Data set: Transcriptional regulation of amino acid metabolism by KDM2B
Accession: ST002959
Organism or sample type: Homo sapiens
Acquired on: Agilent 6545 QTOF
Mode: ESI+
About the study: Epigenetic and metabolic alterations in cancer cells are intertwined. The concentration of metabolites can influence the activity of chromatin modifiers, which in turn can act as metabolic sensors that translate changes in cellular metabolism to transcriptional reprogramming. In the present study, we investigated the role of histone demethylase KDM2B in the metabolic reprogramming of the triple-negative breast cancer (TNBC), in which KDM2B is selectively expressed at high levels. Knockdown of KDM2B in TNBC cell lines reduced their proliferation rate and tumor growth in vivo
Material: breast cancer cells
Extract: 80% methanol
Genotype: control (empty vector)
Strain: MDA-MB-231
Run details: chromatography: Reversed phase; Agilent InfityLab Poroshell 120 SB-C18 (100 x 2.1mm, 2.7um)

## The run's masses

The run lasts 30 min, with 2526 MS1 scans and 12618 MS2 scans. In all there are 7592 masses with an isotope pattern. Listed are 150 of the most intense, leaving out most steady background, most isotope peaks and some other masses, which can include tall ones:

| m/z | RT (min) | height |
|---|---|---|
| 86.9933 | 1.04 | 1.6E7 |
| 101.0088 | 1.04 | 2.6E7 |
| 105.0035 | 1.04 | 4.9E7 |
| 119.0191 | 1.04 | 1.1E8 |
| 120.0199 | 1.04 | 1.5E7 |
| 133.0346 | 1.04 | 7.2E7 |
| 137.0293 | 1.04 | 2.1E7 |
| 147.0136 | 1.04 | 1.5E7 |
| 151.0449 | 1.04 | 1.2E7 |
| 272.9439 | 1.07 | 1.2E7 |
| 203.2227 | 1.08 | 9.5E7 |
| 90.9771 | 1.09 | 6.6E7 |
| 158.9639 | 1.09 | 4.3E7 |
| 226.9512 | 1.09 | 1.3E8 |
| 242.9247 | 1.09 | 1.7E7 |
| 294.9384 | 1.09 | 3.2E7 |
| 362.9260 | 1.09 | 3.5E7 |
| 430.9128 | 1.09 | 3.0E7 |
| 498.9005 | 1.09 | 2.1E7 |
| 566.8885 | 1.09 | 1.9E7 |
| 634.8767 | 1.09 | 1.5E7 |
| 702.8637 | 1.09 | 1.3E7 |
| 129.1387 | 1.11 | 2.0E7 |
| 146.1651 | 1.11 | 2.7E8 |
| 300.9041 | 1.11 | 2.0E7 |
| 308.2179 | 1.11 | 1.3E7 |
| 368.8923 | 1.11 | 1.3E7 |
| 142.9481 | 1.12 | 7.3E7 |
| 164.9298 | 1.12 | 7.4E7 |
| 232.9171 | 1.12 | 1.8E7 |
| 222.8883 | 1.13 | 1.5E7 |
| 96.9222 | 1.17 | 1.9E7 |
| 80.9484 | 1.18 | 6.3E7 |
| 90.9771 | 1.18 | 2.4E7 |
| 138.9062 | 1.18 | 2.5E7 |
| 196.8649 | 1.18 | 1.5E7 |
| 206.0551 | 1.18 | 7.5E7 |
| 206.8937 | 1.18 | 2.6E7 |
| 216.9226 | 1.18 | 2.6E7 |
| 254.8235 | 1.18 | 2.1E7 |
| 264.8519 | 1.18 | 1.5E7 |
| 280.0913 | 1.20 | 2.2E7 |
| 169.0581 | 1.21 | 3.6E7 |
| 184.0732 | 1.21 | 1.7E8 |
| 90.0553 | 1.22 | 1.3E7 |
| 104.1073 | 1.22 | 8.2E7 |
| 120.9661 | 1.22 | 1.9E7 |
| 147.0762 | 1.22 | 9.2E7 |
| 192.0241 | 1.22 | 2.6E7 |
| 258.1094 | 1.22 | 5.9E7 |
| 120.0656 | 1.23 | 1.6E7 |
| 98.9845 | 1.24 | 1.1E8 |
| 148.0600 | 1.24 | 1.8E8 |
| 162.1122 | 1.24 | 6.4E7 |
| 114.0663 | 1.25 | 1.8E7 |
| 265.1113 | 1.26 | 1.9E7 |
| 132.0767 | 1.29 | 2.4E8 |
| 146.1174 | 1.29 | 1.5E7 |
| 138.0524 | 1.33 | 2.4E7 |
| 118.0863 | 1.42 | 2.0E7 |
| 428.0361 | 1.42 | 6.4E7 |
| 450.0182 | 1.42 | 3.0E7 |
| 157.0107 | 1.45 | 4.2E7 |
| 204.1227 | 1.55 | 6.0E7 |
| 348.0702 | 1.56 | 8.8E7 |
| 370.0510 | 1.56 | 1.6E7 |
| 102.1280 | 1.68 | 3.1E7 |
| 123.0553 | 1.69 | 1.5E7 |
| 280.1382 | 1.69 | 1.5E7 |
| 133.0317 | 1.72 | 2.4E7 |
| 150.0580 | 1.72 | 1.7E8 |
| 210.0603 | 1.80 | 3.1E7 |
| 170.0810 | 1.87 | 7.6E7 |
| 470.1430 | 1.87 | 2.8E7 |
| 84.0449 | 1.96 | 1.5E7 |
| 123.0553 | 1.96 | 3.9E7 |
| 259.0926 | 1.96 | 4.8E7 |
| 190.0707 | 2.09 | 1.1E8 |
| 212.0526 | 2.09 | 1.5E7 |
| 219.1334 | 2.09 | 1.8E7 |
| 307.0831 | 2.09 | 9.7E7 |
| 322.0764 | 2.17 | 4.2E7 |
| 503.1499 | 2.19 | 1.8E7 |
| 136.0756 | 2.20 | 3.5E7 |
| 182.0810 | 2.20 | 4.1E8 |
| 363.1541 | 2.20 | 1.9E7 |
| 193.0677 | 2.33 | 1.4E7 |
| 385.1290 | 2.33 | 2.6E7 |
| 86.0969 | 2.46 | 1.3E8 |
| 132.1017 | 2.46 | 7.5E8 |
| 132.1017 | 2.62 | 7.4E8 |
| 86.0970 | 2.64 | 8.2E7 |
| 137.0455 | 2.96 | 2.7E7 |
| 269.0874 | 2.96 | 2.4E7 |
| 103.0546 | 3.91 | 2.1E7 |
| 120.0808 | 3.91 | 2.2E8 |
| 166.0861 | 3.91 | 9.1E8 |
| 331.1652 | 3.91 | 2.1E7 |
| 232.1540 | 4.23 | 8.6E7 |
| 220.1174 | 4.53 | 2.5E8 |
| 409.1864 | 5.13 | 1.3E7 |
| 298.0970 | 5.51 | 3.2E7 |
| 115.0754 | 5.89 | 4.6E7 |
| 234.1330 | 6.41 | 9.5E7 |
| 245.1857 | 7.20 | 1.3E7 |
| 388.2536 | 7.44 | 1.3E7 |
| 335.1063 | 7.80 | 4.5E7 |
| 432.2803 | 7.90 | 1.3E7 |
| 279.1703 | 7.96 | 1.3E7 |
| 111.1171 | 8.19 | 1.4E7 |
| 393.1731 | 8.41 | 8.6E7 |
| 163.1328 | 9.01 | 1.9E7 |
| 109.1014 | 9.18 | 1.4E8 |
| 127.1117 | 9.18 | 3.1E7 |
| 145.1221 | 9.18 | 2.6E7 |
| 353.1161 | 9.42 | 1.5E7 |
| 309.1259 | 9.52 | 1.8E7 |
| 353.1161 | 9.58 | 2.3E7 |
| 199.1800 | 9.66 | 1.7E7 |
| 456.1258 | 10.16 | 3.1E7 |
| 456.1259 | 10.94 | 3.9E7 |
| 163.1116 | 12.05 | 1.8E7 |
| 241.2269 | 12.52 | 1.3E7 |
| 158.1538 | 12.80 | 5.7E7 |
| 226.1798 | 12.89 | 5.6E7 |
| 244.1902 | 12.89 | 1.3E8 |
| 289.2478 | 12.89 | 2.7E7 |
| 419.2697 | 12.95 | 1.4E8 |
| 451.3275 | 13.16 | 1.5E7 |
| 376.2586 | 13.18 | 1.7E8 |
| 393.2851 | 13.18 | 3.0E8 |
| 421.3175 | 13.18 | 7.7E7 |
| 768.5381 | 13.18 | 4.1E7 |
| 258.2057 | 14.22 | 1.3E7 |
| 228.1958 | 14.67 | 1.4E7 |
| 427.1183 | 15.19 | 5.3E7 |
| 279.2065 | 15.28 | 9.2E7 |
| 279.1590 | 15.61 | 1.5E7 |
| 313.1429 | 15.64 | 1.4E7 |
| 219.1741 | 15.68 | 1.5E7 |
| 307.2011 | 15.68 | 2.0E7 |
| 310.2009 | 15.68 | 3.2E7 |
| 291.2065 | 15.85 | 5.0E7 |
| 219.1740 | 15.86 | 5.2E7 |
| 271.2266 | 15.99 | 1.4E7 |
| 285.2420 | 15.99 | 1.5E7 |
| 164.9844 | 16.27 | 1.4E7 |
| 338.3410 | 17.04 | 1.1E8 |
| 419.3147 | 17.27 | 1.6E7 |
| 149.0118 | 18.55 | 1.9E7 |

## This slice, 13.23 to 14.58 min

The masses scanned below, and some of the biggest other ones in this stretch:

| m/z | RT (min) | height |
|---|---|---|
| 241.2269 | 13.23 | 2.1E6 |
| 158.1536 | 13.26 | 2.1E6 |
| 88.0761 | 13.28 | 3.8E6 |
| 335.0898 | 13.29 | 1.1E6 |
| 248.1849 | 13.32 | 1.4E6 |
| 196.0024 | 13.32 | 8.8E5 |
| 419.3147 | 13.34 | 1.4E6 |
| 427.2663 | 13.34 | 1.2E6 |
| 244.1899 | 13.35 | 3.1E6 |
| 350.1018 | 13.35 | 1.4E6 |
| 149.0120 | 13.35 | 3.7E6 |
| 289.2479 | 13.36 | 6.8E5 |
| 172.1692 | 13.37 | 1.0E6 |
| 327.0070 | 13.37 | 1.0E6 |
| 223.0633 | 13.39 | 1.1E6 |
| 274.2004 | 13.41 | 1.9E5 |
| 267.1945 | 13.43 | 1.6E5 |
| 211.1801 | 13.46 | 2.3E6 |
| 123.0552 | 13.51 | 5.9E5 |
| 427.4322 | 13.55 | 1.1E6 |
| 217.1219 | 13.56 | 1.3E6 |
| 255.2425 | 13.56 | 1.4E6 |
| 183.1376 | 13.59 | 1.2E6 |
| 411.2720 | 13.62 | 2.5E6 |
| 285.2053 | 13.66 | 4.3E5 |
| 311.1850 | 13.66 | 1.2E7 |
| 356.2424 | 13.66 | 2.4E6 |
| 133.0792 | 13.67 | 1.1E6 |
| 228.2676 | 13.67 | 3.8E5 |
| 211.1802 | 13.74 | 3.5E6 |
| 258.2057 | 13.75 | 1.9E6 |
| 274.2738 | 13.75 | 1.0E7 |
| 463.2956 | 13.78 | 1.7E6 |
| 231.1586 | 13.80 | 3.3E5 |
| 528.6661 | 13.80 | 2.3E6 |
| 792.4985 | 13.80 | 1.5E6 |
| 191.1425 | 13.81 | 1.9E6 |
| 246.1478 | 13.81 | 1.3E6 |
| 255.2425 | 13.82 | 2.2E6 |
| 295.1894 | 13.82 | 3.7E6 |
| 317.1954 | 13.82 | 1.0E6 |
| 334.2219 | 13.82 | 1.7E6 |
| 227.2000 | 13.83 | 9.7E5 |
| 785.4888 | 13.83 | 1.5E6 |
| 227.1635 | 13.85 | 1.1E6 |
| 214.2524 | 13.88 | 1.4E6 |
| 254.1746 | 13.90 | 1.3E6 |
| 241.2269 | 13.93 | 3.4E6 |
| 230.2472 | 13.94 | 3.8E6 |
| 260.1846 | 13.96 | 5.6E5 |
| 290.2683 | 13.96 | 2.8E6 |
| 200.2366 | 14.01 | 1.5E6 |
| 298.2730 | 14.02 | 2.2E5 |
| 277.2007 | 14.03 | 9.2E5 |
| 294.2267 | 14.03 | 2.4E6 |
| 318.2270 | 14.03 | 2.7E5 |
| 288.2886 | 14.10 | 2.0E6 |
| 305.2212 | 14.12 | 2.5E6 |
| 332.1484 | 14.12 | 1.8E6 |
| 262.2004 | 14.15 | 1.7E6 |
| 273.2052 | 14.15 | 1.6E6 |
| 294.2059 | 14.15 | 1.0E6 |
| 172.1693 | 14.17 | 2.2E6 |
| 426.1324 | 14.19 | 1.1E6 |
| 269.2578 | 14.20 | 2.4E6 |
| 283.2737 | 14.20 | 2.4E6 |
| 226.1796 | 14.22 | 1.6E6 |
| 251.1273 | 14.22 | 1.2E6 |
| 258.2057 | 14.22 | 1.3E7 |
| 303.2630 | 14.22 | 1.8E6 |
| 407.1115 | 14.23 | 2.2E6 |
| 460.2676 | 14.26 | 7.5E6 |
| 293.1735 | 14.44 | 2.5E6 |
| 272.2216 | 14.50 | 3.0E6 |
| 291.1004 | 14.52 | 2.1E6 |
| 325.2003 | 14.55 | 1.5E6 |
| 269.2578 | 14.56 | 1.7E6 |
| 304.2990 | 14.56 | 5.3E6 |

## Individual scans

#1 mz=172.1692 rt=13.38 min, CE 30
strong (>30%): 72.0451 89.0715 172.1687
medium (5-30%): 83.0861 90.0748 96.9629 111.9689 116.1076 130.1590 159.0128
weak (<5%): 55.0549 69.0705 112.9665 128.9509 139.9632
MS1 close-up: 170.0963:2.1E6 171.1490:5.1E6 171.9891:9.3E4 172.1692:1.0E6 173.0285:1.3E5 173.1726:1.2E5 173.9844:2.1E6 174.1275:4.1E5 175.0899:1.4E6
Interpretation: Ion C10H22NO+, likely [M+H]+ of C10H21NO; structure open.

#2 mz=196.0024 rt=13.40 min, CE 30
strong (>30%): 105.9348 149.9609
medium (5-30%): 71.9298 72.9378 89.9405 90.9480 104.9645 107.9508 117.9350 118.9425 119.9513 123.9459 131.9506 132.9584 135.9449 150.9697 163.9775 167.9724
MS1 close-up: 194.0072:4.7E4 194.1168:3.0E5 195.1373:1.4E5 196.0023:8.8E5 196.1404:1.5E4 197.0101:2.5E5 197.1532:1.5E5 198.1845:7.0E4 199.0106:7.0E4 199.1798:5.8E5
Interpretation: Reads as inorganic or metal-containing ion. Estimated probability 0.80.

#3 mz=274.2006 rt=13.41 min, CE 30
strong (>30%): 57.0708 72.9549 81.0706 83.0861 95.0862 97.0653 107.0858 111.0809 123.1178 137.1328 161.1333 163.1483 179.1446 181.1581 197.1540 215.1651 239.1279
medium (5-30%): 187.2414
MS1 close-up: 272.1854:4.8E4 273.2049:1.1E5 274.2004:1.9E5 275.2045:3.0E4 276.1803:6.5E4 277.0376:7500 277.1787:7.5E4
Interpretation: Ion formula probably C14H28NO4+. Estimated probability 0.81.
Peak assignments:
- 57.0708 = C4H9+
- 81.0706 = C6H9+
- 83.0861 = C6H11+
- 95.0862 = C7H11+
- 97.0653 = C6H9O+
- 107.0858 = C8H11+
- 111.0809 = C7H11O+
- 123.1178 = C9H15+
- 137.1328 = C10H17+
- 161.1333 = C12H17+
- 163.1483 = C12H19+
- 179.1446 = C12H19O+
- 197.1540 = C12H21O2+ (C2H7NO2 lost)
- 215.1651 = C12H23O3+ (C2H5NO lost)

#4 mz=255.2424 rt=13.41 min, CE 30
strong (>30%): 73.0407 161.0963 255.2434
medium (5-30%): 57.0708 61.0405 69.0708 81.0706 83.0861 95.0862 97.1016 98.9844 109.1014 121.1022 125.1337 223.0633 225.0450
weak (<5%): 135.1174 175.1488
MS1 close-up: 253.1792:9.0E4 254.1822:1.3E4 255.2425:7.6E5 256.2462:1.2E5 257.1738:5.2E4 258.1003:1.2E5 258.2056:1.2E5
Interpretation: Ion formula probably C15H31N2O+. This spectrum alone may not be enough to confirm it. Estimated probability 0.78.
Peak assignments:
- 57.0708 = C4H9+
- 69.0708 = C5H9+
- 73.0407 = C2H5N2O+
- 81.0706 = C6H9+
- 83.0861 = C6H11+
- 95.0862 = C7H11+
- 97.1016 = C7H13+
- 109.1014 = C8H13+
- 121.1022 = C9H13+
- 125.1337 = C9H17+
- 135.1174 = C10H15+
- 255.2434 = C15H31N2O+ (precursor)

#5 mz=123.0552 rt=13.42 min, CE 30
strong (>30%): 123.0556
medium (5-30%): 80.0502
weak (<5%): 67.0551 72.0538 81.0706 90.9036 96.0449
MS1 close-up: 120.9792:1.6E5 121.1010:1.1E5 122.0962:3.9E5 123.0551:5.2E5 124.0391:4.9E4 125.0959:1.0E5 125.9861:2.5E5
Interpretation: Likely Nicotinamide, NC(=O)c1cccnc1 (C6H6N2O, [M+H]+). Estimated probability 0.86. Likely class: Pyridines and derivatives.
Candidates for C6H6N2O [M+H]+, with the chance of each:
- Nicotinamide, NC(=O)c1cccnc1, p=86%
- Isonicotinamide, NC(=O)c1ccncc1, p=6%
- other, p=8%
Peak assignments:
- 67.0551 = C5H7+ (CN2O lost)
- 80.0502 = C5H6N+ (HNCO lost)
- 96.0449 = C5H6NO+ (HCN lost)
- 123.0556 = C6H7N2O+ (precursor)

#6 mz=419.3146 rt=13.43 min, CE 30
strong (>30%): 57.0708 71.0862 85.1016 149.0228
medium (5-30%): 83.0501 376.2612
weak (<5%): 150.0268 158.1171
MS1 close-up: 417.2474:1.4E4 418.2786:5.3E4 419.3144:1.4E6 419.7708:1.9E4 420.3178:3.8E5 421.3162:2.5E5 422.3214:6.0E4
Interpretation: By mass alone: 85.1016 C6H13+, 71.0862 C5H11+.

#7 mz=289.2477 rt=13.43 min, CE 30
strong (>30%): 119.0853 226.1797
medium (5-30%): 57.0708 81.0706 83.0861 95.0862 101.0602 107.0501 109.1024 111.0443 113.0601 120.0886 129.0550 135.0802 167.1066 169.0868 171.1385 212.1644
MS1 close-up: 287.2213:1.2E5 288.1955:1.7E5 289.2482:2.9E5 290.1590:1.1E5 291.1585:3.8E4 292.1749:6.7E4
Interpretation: By mass alone: 171.1385 C10H19O2+, 101.0602 C5H9O2+, 83.0861 C6H11+, 81.0706 C6H9+.

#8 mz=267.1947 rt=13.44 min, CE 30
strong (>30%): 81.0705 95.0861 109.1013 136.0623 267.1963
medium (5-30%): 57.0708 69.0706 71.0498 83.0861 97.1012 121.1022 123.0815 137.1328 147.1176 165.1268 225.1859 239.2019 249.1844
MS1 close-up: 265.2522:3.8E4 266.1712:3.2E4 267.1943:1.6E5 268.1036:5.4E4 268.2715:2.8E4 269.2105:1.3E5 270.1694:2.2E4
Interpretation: The ion is C16H27O3+. Estimated probability 0.97.
Peak assignments:
- 57.0708 = C4H9+
- 69.0706 = C5H9+
- 71.0498 = C4H7O+
- 81.0705 = C6H9+
- 83.0861 = C6H11+
- 95.0861 = C7H11+
- 97.1012 = C7H13+
- 109.1013 = C8H13+
- 121.1022 = C9H13+
- 123.0815 = C8H11O+
- 137.1328 = C10H17+
- 147.1176 = C11H15+
- 225.1859 = C14H25O2+ (C2H2O lost)
- 239.2019 = C15H27O2+ (CO lost)
- 267.1963 = C16H27O3+ (precursor)

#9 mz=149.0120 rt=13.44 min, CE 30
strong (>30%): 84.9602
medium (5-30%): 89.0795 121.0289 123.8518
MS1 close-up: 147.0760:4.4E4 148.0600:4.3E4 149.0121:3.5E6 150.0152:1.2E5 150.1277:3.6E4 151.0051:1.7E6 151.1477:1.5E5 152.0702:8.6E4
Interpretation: Reads as inorganic or metal-containing ion. Estimated probability 0.65.

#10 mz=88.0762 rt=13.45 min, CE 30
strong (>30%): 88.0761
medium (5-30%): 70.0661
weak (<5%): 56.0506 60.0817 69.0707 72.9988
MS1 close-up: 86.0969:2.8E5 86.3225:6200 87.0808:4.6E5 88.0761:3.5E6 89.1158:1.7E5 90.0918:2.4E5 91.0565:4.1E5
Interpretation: The ion is C4H10NO+. Estimated probability 0.92.
Candidates, with the chance of each:
- Diethanolamine, OCCNCCO as [M+H-H2O]+, p=28%
- 1,2-dimethylaziridin-2-ol, CN1CC1(C)O as [M+H]+, p=5%
- 2-(1-Aziridinyl)ethanol, OCCN1CC1 as [M+H]+, p=4%
- other, p=63%
Peak assignments:
- 56.0506 = C3H6N+ (CH4O lost)
- 60.0817 = C3H10N+ (CO lost)
- 70.0661 = C4H8N+ (H2O lost)
- 88.0761 = C4H10NO+ (precursor)

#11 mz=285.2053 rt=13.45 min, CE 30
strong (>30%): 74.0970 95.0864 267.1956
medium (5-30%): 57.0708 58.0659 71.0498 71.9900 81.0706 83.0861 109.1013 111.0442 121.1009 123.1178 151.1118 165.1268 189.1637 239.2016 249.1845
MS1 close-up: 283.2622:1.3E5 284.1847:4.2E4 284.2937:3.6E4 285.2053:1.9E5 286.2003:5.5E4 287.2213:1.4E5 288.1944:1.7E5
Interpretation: A weak lead: FA 16:2;O2, C16H28O4, [M+H]+. Estimated probability 0.53.
Peak assignments:
- 57.0708 = C4H9+
- 71.0498 = C4H7O+
- 81.0706 = C6H9+
- 83.0861 = C6H11+
- 95.0864 = C7H11+
- 109.1013 = C8H13+
- 111.0442 = C6H7O2+
- 121.1009 = C9H13+
- 123.1178 = C9H15+
- 151.1118 = C10H15O+
- 189.1637 = C14H21+
- 239.2016 = C15H27O2+ (CH2O2 lost)
- 267.1956 = C16H27O3+ (H2O lost)

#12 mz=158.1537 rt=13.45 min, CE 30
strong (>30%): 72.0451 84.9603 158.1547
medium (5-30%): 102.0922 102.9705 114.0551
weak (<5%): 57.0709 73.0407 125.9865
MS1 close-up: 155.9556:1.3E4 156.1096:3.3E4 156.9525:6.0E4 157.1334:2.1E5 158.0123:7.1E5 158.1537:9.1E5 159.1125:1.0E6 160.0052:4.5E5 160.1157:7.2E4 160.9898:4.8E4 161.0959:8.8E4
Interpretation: Ion C9H20NO+, likely [M+H]+ of C9H19NO; structure open.

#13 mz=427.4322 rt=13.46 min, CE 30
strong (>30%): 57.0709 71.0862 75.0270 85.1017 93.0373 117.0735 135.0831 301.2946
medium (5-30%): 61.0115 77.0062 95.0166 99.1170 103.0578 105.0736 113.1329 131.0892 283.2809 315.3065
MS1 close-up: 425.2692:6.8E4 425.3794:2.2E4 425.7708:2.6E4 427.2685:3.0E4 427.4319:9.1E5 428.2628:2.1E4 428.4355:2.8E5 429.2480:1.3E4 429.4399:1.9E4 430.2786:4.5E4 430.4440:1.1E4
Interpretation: By mass alone: 113.1329 C8H17+, 99.1170 C7H15+, 85.1017 C6H13+, 71.0862 C5H11+.

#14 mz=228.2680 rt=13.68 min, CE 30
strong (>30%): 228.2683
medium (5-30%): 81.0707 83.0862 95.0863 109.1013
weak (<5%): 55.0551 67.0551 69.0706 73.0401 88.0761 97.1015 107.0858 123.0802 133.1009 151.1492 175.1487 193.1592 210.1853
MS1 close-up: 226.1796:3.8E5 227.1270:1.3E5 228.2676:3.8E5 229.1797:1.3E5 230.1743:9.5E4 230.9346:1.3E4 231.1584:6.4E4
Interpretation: Ion formula probably C15H34N+.

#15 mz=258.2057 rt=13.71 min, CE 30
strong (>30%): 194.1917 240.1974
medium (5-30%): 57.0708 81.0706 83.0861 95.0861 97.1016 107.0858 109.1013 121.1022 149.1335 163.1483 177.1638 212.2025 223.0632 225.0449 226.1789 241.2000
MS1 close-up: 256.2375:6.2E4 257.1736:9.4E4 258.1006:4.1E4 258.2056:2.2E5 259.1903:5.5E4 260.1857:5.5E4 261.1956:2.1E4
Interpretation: Ion C14H28NO3+, likely [M+H]+ of C14H27NO3; structure open. Estimated probability 0.93. Likely class: Fatty Acyls.
Candidates for C14H27NO3 [M+H]+, with the chance of each:
- 14-amino-14-oxotetradecanoic acid, NC(=O)CCCCCCCCCCCCC(=O)O (in silico), p=12%
- 14-amino-7-oxotetradecanoic acid, NCCCCCCCC(=O)CCCCCC(=O)O, p=6%
- other, p=82%
Peak assignments:
- 57.0708 = C4H9+
- 81.0706 = C6H9+
- 83.0861 = C6H11+
- 95.0861 = C7H11+
- 97.1016 = C7H13+
- 107.0858 = C8H11+
- 109.1013 = C8H13+
- 121.1022 = C9H13+
- 149.1335 = C11H17+
- 163.1483 = C12H19+
- 177.1638 = C13H21+
- 194.1917 = C13H24N+ (CH2O2 + H2O lost)
- 212.2025 = C13H26NO+ (CH2O2 lost)
- 240.1974 = C14H26NO2+ (H2O lost)

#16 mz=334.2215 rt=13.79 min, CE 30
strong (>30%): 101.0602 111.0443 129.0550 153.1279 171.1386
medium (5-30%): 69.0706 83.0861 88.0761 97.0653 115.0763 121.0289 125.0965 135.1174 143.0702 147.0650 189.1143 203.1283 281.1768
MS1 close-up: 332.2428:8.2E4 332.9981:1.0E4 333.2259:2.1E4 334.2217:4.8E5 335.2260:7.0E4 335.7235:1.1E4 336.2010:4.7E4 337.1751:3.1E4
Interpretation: Ion C16H32NO6+, likely [M+NH4]+ of C16H28O6; structure open. Estimated probability 0.99.
Candidates for C16H28O6 [M+NH4]+, with the chance of each:
- O=C(O)CCCCCCCCCOC(=O)CCCCC(=O)O (in silico), p=13%
- other, p=87%
Peak assignments:
- 69.0706 = C5H9+
- 83.0861 = C6H11+
- 97.0653 = C6H9O+
- 101.0602 = C5H9O2+
- 111.0443 = C6H7O2+
- 115.0763 = C6H11O2+
- 121.0289 = C7H5O2+
- 125.0965 = C8H13O+
- 129.0550 = C6H9O3+
- 135.1174 = C10H15+
- 143.0702 = C7H11O3+
- 147.0650 = C6H11O4+
- 153.1279 = C10H17O+
- 171.1386 = C10H19O2+
- 203.1283 = C10H19O4+

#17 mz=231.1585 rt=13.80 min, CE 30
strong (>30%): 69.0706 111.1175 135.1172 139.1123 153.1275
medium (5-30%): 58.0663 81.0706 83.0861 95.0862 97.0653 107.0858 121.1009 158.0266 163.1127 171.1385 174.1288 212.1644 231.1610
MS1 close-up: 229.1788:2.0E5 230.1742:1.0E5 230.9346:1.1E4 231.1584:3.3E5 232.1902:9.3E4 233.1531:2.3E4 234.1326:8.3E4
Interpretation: Ion C12H23O4+, likely [M+H]+ of C12H22O4; structure open. Estimated probability 0.99.
Candidates for C12H22O4 [M+H]+, with the chance of each:
- Dodecanedioic acid, O=C(O)CCCCCCCCCCC(=O)O, p=28%
- 11-methoxy-11-oxoundecanoic acid, COC(=O)CCCCCCCCCC(=O)O, p=12%
- other, p=60%
Peak assignments:
- 69.0706 = C5H9+
- 81.0706 = C6H9+
- 83.0861 = C6H11+
- 95.0862 = C7H11+
- 97.0653 = C6H9O+
- 107.0858 = C8H11+
- 111.1175 = C8H15+
- 121.1009 = C9H13+
- 135.1172 = C10H15+
- 139.1123 = C9H15O+ (C3H8O3 lost)
- 153.1275 = C10H17O+ (C2H6O3 lost)
- 163.1127 = C11H15O+
- 171.1385 = C10H19O2+ (C2H4O2 lost)
- 231.1610 = C12H23O4+ (precursor)

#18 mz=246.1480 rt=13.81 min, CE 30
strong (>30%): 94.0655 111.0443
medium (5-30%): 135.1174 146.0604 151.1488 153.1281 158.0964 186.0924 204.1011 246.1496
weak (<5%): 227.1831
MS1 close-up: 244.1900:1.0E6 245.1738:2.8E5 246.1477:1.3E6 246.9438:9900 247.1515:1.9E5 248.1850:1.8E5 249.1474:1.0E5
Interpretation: The ion is C15H20NO2+. Estimated probability 1.00.
Peak assignments:
- 94.0655 = C6H8N+
- 111.0443 = C6H7O2+
- 135.1174 = C10H15+
- 146.0604 = C9H8NO+
- 153.1281 = C10H17O+ (C5H3NO lost)
- 158.0964 = C11H12N+ (C4H8O2 lost)
- 186.0924 = C12H12NO+ (C3H8O lost)
- 246.1496 = C15H20NO2+ (precursor)

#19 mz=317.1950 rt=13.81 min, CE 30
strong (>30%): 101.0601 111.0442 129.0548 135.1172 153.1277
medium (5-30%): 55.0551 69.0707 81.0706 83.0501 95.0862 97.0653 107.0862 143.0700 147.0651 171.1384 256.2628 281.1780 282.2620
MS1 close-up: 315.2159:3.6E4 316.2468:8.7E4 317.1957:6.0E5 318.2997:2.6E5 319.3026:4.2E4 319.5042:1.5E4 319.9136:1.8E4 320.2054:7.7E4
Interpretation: Appears at about the same time as scan 16, and together they fit one molecule, C16H28O6, as [M+NH4]+ there and [M+H]+ here. So this ion is probably C16H29O6+.
Peak assignments:
- 55.0551 = C4H7+
- 69.0707 = C5H9+
- 81.0706 = C6H9+
- 83.0501 = C5H7O+
- 95.0862 = C7H11+
- 97.0653 = C6H9O+
- 101.0601 = C5H9O2+
- 107.0862 = C8H11+
- 111.0442 = C6H7O2+
- 129.0548 = C6H9O3+
- 135.1172 = C10H15+
- 143.0700 = C7H11O3+
- 147.0651 = C6H11O4+
- 153.1277 = C10H17O+
- 171.1384 = C10H19O2+

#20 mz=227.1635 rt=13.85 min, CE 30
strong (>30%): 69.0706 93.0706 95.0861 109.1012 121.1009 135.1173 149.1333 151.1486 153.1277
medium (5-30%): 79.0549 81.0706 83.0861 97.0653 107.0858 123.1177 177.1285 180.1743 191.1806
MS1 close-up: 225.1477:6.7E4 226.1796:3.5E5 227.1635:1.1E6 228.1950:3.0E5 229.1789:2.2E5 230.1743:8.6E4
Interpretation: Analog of Methyl jasmonate (CCC=CCC1C(=O)CCC1CC(=O)OC); mass difference +2.0157, +H2. Likely C13H22O3, observed as [M+H]+. The scaffold is a hypothesis.
Peak assignments:
- 69.0706 = C5H9+
- 79.0549 = C6H7+
- 81.0706 = C6H9+
- 83.0861 = C6H11+
- 93.0706 = C7H9+
- 95.0861 = C7H11+
- 97.0653 = C6H9O+
- 107.0858 = C8H11+
- 109.1012 = C8H13+
- 121.1009 = C9H13+
- 123.1177 = C9H15+
- 135.1173 = C10H15+ (C3H8O3 lost)
- 149.1333 = C11H17+ (C2H6O3 lost)
- 153.1277 = C10H17O+ (C3H6O2 lost)
- 177.1285 = C12H17O+

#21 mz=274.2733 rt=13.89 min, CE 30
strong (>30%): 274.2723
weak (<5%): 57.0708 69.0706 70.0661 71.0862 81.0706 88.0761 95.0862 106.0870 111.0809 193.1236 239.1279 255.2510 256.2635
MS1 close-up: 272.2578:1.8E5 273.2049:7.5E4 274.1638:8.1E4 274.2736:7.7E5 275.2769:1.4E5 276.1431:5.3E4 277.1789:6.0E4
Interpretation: [M+H]+ of C16H35NO2. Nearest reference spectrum Lauryldiethanolamine, N(CCO)(CCO)CCCCCCCCCCCC; the fit is partial, so an isomer is as likely. Chain, branch and double-bond positions are not determined.
Peak assignments:
- 57.0708 = C4H9+
- 70.0661 = C4H8N+
- 71.0862 = C5H11+
- 88.0761 = C4H10NO+
- 106.0870 = C4H12NO2+
- 256.2635 = C16H34NO+ (H2O lost)
- 274.2723 = C16H36NO2+ (precursor)

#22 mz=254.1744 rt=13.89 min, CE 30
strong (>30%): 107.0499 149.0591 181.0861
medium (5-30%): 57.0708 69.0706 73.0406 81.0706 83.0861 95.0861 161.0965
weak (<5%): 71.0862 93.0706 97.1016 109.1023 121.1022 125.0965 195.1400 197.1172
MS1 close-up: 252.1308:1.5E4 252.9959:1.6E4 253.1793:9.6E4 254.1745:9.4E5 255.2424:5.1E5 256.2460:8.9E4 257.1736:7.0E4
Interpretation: Ion C14H24NO3+, likely [M+NH4]+ of C14H20O3; structure open. Estimated probability 0.96.
Candidates for C14H20O3 [M+NH4]+, with the chance of each:
- methyl 3-[4-[(2-methylpropan-2-yl)oxy]phenyl]propanoate, COC(=O)CCc1ccc(OC(C)(C)C)cc1, p=29%
- other, p=71%
Peak assignments:
- 57.0708 = C4H9+
- 69.0706 = C5H9+
- 81.0706 = C6H9+
- 83.0861 = C6H11+
- 93.0706 = C7H9+
- 95.0861 = C7H11+
- 97.1016 = C7H13+
- 107.0499 = C7H7O+
- 109.1023 = C8H13+
- 121.1022 = C9H13+
- 161.0965 = C11H13O+
- 181.0861 = C10H13O3+ (C4H11N lost)
- 197.1172 = C11H17O3+ (C3H7N lost)

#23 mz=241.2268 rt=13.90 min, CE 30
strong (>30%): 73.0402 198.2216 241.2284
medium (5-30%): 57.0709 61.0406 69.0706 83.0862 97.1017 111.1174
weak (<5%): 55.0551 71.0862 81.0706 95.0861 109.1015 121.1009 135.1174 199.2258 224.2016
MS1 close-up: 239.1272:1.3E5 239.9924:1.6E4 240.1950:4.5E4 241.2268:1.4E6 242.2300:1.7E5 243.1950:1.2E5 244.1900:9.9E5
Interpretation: Ion C14H29N2O+, likely [M+H]+ of C14H28N2O; structure open. Estimated probability 0.88.
Candidates for C14H28N2O [M+H]+, with the chance of each:
- 5,5-dipentyl-1,3-diazinan-2-one, CCCCCC1(CCCCC)CNC(=O)NC1, p=8%
- 4-undecylimidazolidin-2-one, CCCCCCCCCCCC1CNC(=O)N1, p=8%
- other, p=84%
Peak assignments:
- 55.0551 = C4H7+
- 57.0709 = C4H9+
- 69.0706 = C5H9+
- 73.0402 = C2H5N2O+
- 81.0706 = C6H9+
- 83.0862 = C6H11+
- 95.0861 = C7H11+
- 97.1017 = C7H13+
- 109.1015 = C8H13+
- 111.1174 = C8H15+
- 198.2216 = C13H28N+ (HNCO lost)
- 224.2016 = C14H26NO+ (NH3 lost)
- 241.2284 = C14H29N2O+ (precursor)

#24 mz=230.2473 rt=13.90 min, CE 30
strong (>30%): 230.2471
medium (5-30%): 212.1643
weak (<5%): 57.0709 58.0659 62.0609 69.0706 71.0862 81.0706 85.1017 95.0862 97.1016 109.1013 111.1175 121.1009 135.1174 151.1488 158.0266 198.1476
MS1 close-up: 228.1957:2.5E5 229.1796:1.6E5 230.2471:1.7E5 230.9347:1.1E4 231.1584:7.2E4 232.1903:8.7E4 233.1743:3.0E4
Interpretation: By mass alone: 85.1017 C6H13+, 71.0862 C5H11+.

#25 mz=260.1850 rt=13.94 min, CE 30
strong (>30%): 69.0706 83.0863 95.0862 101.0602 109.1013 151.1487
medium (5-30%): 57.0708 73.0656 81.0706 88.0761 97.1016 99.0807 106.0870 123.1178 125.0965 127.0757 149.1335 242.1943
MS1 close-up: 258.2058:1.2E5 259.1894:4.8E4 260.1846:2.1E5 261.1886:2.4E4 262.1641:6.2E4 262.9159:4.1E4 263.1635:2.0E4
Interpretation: The ion is C13H26NO4+. Estimated probability 1.00.
Peak assignments:
- 57.0708 = C4H9+
- 69.0706 = C5H9+
- 73.0656 = C4H9O+
- 81.0706 = C6H9+
- 83.0863 = C6H11+
- 95.0862 = C7H11+
- 97.1016 = C7H13+
- 99.0807 = C6H11O+
- 101.0602 = C5H9O2+
- 109.1013 = C8H13+
- 123.1178 = C9H15+
- 125.0965 = C8H13O+
- 127.0757 = C7H11O2+
- 149.1335 = C11H17+
- 151.1487 = C11H19+

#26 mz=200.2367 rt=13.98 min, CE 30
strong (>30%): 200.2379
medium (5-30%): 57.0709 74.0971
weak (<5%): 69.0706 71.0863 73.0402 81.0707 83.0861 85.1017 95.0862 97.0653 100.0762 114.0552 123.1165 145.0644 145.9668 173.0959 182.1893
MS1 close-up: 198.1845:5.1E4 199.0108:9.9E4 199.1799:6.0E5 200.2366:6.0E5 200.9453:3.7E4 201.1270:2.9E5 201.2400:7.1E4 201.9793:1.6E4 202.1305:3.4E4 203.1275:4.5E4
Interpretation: The ion is C13H30N+. Estimated probability 1.00.
Peak assignments:
- 57.0709 = C4H9+
- 69.0706 = C5H9+
- 71.0863 = C5H11+
- 83.0861 = C6H11+
- 85.1017 = C6H13+
- 200.2379 = C13H30N+ (precursor)

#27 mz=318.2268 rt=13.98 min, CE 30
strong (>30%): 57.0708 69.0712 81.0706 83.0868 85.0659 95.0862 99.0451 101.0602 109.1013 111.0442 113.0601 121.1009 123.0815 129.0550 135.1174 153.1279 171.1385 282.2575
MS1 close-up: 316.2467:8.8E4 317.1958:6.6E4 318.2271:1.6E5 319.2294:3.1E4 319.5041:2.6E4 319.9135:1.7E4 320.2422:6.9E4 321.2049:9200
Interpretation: The ion is C16H32NO5+. Estimated probability 0.97.
Peak assignments:
- 57.0708 = C4H9+
- 81.0706 = C6H9+
- 83.0868 = C6H11+
- 85.0659 = C5H9O+
- 95.0862 = C7H11+
- 99.0451 = C5H7O2+
- 101.0602 = C5H9O2+
- 109.1013 = C8H13+
- 111.0442 = C6H7O2+
- 113.0601 = C6H9O2+
- 121.1009 = C9H13+
- 123.0815 = C8H11O+
- 129.0550 = C6H9O3+
- 135.1174 = C10H15+
- 153.1279 = C10H17O+
- 171.1385 = C10H19O2+

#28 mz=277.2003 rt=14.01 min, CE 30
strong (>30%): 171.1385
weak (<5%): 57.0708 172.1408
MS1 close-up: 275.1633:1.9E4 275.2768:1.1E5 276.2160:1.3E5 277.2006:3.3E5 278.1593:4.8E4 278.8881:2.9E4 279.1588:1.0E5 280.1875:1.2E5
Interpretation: Ion C14H29O5+, likely [M+H]+ of C14H28O5; structure open. Estimated probability 1.00. Likely class: Fatty Acyls.
Candidates for C14H28O5 [M+H]+, with the chance of each:
- 2-[2-(2-hydroxyethoxy)ethoxy]ethyl octanoate, CCCCCCCC(=O)OCCOCCOCCO, p=46%
- other, p=54%
Peak assignments:
- 171.1385 = C10H19O2+

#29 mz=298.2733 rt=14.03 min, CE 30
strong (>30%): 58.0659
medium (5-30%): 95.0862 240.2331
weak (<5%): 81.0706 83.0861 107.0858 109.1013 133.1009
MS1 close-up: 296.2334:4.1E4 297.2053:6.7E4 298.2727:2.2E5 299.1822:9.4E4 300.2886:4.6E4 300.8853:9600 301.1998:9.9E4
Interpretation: The ion is C18H36NO2+. Estimated probability 1.00.
Peak assignments:
- 58.0659 = C3H8N+
- 81.0706 = C6H9+
- 95.0862 = C7H11+
- 240.2331 = C15H30NO+ (C3H6O lost)

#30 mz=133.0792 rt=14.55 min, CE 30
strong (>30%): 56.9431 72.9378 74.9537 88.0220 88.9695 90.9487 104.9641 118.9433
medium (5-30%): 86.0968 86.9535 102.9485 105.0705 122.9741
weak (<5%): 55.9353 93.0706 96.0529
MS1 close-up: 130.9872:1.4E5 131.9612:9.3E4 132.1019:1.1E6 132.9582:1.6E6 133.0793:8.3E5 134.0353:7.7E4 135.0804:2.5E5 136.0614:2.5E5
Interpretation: Ion formula probably C5H13N2S+. Some main peaks are unassigned, so the spectrum may be mixed. The spectrum may be mixed.

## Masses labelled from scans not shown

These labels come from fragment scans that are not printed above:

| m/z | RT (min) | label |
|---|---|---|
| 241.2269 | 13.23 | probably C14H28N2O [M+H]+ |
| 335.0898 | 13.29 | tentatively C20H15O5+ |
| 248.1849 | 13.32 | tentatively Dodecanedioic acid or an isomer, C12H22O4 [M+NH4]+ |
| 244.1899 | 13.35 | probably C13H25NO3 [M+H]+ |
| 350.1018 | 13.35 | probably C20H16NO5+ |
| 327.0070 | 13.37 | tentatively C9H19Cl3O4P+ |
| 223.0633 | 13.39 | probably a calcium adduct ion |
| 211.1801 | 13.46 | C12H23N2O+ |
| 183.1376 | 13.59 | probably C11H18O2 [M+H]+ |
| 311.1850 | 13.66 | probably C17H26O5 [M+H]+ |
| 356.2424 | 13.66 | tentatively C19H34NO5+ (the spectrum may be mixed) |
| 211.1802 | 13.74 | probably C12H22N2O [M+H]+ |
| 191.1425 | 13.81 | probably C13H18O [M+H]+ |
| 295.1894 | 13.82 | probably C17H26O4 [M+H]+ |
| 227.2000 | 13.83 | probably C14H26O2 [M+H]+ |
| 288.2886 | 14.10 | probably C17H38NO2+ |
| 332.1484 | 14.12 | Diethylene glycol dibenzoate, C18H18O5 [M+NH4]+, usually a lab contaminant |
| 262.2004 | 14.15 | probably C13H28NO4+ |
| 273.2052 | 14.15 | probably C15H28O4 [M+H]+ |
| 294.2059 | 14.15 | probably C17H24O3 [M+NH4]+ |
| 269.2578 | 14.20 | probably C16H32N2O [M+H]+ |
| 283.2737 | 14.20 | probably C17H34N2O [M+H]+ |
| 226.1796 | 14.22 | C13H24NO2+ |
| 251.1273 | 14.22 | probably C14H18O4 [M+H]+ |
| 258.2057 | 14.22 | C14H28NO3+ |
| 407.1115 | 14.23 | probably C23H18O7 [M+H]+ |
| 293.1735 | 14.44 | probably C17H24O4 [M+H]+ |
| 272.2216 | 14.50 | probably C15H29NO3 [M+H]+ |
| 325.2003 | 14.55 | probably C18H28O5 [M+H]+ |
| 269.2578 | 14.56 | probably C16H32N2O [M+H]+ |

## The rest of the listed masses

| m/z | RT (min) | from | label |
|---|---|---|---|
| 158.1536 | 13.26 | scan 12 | probably C9H19NO [M+H]+ |
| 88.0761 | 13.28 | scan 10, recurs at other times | C4H10NO+ (perhaps background, or a peak's tail) |
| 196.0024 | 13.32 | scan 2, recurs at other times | probably an inorganic or metal-containing ion (perhaps background, or a peak's tail) |
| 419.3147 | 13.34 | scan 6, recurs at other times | unknown (perhaps background, or a peak's tail) |
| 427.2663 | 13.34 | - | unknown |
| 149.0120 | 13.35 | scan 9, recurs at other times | probably an inorganic or metal-containing ion (perhaps background, or a peak's tail) |
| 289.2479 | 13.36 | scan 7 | unknown |
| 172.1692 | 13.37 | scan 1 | probably C10H21NO [M+H]+ |
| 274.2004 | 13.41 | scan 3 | tentatively C14H28NO4+ |
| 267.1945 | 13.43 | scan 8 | C16H27O3+ |
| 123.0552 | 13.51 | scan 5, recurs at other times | likely Nicotinamide, C6H6N2O [M+H]+ (perhaps background, or a peak's tail) |
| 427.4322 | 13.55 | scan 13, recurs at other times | unknown (perhaps background, or a peak's tail) |
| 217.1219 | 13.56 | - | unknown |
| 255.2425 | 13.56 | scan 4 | tentatively C15H31N2O+ |
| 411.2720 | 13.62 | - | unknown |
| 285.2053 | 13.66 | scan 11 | tentatively FA 16:2;O2, C16H28O4 [M+H]+ |
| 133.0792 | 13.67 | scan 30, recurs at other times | tentatively C5H13N2S+ (the spectrum may be mixed) (perhaps background, or a peak's tail) |
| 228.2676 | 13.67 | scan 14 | tentatively C15H34N+ |
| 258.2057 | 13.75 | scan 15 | probably C14H27NO3 [M+H]+ |
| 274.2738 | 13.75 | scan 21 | tentatively Lauryldiethanolamine or an isomer, C16H35NO2 [M+H]+, usually a lab contaminant |
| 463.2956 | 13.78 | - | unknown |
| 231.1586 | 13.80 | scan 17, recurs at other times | probably C12H22O4 [M+H]+ (perhaps background, or a peak's tail) |
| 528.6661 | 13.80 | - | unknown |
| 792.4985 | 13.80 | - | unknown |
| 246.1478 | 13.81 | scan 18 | C15H20NO2+ |
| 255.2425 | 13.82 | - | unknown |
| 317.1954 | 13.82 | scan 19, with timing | probably [M+H]+ of the molecule that gives 334.2219 (C16H28O6) |
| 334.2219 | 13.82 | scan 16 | probably C16H28O6 [M+NH4]+ |
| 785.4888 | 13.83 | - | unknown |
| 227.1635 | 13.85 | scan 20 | probably C13H22O3 [M+H]+ |
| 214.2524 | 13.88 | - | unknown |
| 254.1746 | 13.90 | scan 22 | probably C14H20O3 [M+NH4]+ |
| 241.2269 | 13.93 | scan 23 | probably C14H28N2O [M+H]+ |
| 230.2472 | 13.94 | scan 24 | unknown |
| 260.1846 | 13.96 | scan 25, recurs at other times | C13H26NO4+ (perhaps background, or a peak's tail) |
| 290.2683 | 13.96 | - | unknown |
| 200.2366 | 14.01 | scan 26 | C13H30N+ |
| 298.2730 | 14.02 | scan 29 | C18H36NO2+ |
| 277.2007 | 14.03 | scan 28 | probably C14H28O5 [M+H]+ |
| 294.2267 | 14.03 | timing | probably [M+NH4]+ of the molecule that gives 277.2007 (C14H28O5) |
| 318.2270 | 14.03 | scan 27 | C16H32NO5+ |
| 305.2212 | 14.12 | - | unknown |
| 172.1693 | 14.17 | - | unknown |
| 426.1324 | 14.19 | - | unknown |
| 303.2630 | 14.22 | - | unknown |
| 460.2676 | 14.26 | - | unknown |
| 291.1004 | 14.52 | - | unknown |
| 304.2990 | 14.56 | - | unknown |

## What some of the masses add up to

- At 13.82 min, 2 masses probably come from one molecule, C16H28O6: 334.2219 [M+NH4]+ and 317.1954 [M+H]+.
- At 14.03 min, 2 masses probably come from one molecule, C14H28O5: 277.2007 [M+H]+ and 294.2267 [M+NH4]+.